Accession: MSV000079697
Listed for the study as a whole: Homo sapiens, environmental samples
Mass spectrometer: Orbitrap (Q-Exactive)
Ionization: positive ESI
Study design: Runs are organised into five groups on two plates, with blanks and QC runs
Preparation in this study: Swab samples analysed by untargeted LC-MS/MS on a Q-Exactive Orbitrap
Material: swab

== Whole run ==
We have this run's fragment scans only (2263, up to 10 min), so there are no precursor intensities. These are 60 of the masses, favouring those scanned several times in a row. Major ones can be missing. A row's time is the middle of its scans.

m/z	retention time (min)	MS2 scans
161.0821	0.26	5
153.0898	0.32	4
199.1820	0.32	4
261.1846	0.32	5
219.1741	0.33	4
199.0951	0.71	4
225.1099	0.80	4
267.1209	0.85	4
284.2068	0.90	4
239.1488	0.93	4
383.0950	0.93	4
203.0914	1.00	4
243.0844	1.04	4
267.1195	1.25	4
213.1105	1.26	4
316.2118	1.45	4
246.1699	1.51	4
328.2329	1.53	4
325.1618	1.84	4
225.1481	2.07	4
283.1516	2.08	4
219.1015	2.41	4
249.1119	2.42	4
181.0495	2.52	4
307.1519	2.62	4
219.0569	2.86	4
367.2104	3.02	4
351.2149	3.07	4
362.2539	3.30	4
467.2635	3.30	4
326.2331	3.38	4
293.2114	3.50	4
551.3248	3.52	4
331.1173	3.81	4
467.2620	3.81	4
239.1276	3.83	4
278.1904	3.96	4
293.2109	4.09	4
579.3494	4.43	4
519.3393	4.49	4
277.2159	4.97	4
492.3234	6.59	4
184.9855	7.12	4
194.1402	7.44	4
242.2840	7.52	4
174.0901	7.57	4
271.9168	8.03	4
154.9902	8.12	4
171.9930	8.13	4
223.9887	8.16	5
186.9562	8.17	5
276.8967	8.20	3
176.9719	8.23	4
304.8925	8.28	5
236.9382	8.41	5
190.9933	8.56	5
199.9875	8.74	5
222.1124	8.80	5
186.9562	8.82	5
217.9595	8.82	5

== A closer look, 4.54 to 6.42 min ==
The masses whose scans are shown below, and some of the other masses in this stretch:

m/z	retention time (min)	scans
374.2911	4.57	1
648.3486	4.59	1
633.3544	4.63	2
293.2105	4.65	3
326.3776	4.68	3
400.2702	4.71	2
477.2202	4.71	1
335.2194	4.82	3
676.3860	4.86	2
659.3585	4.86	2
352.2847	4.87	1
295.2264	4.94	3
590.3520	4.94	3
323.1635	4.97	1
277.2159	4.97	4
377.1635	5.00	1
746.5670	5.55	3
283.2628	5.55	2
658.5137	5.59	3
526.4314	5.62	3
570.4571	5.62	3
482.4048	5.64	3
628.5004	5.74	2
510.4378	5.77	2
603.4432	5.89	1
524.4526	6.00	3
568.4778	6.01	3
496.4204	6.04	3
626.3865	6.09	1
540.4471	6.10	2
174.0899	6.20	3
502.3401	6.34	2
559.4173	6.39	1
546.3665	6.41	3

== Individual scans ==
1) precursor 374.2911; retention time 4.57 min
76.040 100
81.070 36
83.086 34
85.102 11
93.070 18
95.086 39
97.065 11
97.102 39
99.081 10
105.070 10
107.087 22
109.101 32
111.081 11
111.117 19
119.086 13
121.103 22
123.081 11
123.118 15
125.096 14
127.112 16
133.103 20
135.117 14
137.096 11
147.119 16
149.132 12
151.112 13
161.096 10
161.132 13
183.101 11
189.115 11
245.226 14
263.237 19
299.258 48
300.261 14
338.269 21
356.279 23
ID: C20H40NO5+; most likely C20H39NO5 as [M+H]+. No structure assigned.
Peak assignments: 76.040: C2H6NO2+; 81.070: C6H9+; 83.086: C6H11+; 85.102: C6H13+; 93.070: C7H9+; 95.086: C7H11+; 97.065: C6H9O+; 97.102: C7H13+; 99.081: C6H11O+; 105.070: C8H9+; 109.101: C8H13+; 111.081: C7H11O+; 111.117: C8H15+; 119.086: C9H11+; 127.112: C8H15O+; 135.117: C10H15+; 137.096: C9H13O+; 149.132: C11H17+; 151.112: C10H15O+; 161.096: C11H13O+; 161.132: C12H17+; 183.101: C10H15O3+; 189.115: C12H15NO+•; 245.226: C18H29+; 263.237: C18H31O+; 299.258: C18H35O3+; 338.269: C20H36NO3+; 356.279: C20H38NO4+

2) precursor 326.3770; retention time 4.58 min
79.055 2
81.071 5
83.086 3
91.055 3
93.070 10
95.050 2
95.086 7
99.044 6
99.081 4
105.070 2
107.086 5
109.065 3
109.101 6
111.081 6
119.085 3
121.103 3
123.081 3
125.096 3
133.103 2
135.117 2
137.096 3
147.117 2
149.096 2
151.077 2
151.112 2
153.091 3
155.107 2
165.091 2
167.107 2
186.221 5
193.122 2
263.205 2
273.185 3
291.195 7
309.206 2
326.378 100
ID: Best ion formula, uncertain: C22H48N+. A better scan would help confirm this.

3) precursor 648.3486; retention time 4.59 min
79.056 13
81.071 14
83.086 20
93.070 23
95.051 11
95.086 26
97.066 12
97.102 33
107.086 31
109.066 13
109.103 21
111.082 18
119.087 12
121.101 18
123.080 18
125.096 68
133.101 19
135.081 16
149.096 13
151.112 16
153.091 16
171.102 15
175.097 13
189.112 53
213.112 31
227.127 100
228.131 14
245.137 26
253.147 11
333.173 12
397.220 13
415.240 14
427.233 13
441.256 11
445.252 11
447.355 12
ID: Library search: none. Formula candidates: C33H50N3O10+ 0.09. Low-mass fragments fit 171.102 C9H15O3+, 151.112 C10H15O+, 149.096 C10H13O+, 135.081 C9H11O+, 133.101 C10H13+, 121.101 C9H13+, 107.086 C8H11+, 97.102 C7H13+, 95.086 C7H11+, 93.070 C7H9+, 83.086 C6H11+.

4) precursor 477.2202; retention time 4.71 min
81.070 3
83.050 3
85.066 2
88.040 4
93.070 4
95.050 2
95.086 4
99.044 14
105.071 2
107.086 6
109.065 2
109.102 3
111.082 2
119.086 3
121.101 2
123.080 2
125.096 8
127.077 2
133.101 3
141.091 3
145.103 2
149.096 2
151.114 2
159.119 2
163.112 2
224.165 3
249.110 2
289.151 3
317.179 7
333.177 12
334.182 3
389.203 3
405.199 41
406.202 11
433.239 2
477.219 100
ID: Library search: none. Formula: undetermined. Low-mass fragments fit 163.112 C11H15O+, 149.096 C10H13O+, 141.091 C8H13O2+, 133.101 C10H13+, 121.101 C9H13+, 119.086 C9H11+, 109.102 C8H13+, 109.065 C7H9O+, 107.086 C8H11+, 99.044 C5H7O2+, 95.086 C7H11+, 93.070 C7H9+, 88.040 C3H6NO2+, 83.050 C5H7O+, 81.070 C6H9+.

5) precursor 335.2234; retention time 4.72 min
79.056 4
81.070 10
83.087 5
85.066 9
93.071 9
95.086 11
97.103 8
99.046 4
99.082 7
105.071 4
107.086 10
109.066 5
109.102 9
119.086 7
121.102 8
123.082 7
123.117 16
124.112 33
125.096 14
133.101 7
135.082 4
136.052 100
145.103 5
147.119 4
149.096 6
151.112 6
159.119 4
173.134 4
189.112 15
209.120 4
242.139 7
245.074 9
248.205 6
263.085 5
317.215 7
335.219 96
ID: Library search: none. Formula: undetermined. Low-mass fragments fit 151.112 C10H15O+, 149.096 C10H13O+, 133.101 C10H13+, 124.112 C8H14N+, 123.117 C9H15+, 121.102 C9H13+, 119.086 C9H11+, 109.102 C8H13+, 107.086 C8H11+, 95.086 C7H11+, 81.070 C6H9+.

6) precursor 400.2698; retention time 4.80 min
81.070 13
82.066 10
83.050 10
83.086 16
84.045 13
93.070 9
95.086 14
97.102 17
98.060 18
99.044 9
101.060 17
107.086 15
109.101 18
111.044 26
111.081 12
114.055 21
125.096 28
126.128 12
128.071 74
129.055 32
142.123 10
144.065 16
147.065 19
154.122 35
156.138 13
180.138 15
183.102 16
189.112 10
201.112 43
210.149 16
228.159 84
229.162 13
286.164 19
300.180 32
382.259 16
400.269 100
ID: C21H38NO6+; most likely C21H37NO6 as [M+H]+. No structure assigned. A better scan would help confirm this.
Peak assignments: 81.070: C6H9+; 82.066: C5H8N+; 83.050: C5H7O+; 83.086: C6H11+; 84.045: C4H6NO+; 93.070: C7H9+; 95.086: C7H11+; 97.102: C7H13+; 98.060: C5H8NO+; 99.044: C5H7O2+; 101.060: C5H9O2+; 107.086: C8H11+; 109.101: C8H13+; 111.044: C6H7O2+; 111.081: C7H11O+; 114.055: C5H8NO2+; 126.128: C8H16N+; 128.071: C6H10NO2+; 129.055: C6H9O3+; 142.123: C8H16NO+; 144.065: C6H10NO3+; 147.065: C6H11O4+; 154.122: C9H16NO+; 156.138: C9H18NO+; 180.138: C11H18NO+; 183.102: C10H15O3+; 189.112: C9H17O4+; 201.112: C10H17O4+; 210.149: C12H20NO2+; 228.159: C12H22NO3+; 286.164: C14H24NO5+; 300.180: C15H26NO5+; 382.259: C21H36NO5+; 400.269: precursor

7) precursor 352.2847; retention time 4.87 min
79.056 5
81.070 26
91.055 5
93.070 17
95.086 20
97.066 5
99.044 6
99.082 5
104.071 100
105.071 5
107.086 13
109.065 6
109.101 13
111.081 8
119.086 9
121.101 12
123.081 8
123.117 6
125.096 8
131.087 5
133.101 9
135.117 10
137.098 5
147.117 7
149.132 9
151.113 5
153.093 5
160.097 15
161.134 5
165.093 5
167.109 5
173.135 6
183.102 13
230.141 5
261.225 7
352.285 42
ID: The ion is C21H38NO3+.
Peak assignments: 81.070: C6H9+; 91.055: C7H7+; 93.070: C7H9+; 95.086: C7H11+; 99.044: C5H7O2+; 104.071: C4H10NO2+; 107.086: C8H11+; 109.065: C7H9O+; 109.101: C8H13+; 111.081: C7H11O+; 119.086: C9H11+; 121.101: C9H13+; 123.117: C9H15+; 133.101: C10H13+; 135.117: C10H15+; 147.117: C11H15+; 149.132: C11H17+; 160.097: C7H14NO3+; 183.102: C10H15O3+; 352.285: precursor

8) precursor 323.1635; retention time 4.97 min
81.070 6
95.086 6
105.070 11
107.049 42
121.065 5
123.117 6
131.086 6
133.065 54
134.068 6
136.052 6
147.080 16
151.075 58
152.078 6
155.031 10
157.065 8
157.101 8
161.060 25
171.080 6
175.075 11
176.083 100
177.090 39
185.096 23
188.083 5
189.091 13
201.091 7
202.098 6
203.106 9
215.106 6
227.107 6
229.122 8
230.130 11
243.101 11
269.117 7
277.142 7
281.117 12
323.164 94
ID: Formula only (level 4): ion C21H23O3+; adduct uncertain.
Peak assignments: 81.070: C6H9+; 95.086: C7H11+; 105.070: C8H9+; 107.049: C7H7O+; 121.065: C8H9O+; 123.117: C9H15+; 131.086: C10H11+; 133.065: C9H9O+; 147.080: C10H11O+; 151.075: C9H11O2+; 157.065: C11H9O+; 157.101: C12H13+; 161.060: C10H9O2+; 171.080: C12H11O+; 175.075: C11H11O2+; 176.083: C11H12O2+•; 177.090: C11H13O2+; 185.096: C13H13O+; 189.091: C12H13O2+; 201.091: C13H13O2+; 203.106: C13H15O2+; 215.106: C14H15O2+; 227.107: C15H15O2+; 229.122: C15H17O2+; 230.130: C15H18O2+•; 243.101: C15H15O3+; 269.117: C17H17O3+; 281.117: C18H17O3+; 323.164: precursor

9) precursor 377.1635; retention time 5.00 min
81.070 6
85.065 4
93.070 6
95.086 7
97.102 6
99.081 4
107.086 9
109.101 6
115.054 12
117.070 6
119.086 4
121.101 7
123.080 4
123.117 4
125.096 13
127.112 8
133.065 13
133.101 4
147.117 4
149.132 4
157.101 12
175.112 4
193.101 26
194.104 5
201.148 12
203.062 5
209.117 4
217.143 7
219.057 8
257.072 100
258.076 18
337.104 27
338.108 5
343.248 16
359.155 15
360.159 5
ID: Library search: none. Formula: undetermined. Low-mass fragments fit 157.101 C12H13+, 127.112 C8H15O+, 121.101 C9H13+, 117.070 C9H9+, 115.054 C9H7+, 109.101 C8H13+, 107.086 C8H11+, 97.102 C7H13+, 95.086 C7H11+, 93.070 C7H9+, 81.070 C6H9+.

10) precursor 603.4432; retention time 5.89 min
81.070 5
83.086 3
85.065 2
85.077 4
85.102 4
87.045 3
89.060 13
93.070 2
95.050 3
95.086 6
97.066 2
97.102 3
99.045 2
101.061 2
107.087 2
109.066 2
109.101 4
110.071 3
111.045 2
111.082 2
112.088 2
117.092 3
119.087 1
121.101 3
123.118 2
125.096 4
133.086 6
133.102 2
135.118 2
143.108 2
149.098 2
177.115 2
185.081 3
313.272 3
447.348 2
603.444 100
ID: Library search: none. Formula: undetermined. Low-mass fragments fit 133.086 C6H13O3+, 121.101 C9H13+, 110.071 C5H8N3+, 109.101 C8H13+, 97.102 C7H13+, 95.086 C7H11+, 95.050 C6H7O+, 93.070 C7H9+, 89.060 C4H9O2+, 87.045 C4H7O2+, 85.102 C6H13+, 85.065 C5H9O+, 83.086 C6H11+, 81.070 C6H9+. Possible markers: 133.086 (polyethylene glycol unit), 110.071 (histidine immonium), 89.060 (polyethylene glycol unit).

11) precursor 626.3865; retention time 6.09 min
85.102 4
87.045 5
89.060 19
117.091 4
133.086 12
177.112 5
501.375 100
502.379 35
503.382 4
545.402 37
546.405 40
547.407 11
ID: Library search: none. Formula: undetermined. Low-mass fragments fit 133.086 C6H13O3+, 89.060 C4H9O2+. Possible markers: 89.060 (polyethylene glycol unit).

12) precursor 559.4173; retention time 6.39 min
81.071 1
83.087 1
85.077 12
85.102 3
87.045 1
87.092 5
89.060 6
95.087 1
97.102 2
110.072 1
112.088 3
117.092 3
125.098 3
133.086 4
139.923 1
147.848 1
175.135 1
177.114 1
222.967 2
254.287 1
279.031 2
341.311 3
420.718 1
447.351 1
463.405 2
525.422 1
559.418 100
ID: The ion is C29H60NaO8+. Another ion of the same compound would help confirm this.

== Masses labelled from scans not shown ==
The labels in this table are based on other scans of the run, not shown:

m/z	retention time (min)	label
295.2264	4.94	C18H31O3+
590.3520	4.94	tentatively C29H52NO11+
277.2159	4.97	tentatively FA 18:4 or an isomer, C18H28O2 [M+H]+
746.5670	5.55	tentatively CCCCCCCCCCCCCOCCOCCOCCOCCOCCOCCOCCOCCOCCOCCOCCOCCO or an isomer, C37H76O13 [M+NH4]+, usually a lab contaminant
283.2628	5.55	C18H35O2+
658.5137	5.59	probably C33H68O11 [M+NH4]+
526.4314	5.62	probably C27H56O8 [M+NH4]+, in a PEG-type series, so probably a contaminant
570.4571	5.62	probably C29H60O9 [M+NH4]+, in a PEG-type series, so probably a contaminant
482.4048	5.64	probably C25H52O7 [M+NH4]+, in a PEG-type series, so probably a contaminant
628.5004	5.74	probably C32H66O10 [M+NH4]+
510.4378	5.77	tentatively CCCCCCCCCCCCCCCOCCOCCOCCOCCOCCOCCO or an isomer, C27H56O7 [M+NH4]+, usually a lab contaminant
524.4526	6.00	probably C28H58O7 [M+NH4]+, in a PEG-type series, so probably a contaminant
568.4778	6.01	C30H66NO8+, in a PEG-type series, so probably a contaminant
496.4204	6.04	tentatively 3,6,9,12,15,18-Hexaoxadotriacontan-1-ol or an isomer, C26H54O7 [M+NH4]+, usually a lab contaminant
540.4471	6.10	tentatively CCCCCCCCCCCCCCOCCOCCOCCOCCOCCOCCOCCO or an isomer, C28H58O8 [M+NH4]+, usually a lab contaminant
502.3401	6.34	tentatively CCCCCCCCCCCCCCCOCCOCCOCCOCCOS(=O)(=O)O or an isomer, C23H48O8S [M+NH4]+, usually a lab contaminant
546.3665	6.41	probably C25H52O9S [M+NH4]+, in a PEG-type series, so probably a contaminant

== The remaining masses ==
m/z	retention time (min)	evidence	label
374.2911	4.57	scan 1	probably C20H39NO5 [M+H]+
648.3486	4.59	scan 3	unassigned
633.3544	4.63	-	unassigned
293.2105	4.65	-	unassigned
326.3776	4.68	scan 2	tentatively C22H48N+
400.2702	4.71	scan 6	probably C21H37NO6 [M+H]+
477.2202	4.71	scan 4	unassigned
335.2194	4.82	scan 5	unassigned
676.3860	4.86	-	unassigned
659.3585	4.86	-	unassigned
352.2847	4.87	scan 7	C21H38NO3+
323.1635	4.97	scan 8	C21H23O3+
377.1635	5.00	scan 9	unassigned
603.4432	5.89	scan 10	unassigned
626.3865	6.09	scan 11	unassigned
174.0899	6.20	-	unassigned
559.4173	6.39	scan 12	probably C29H60NaO8+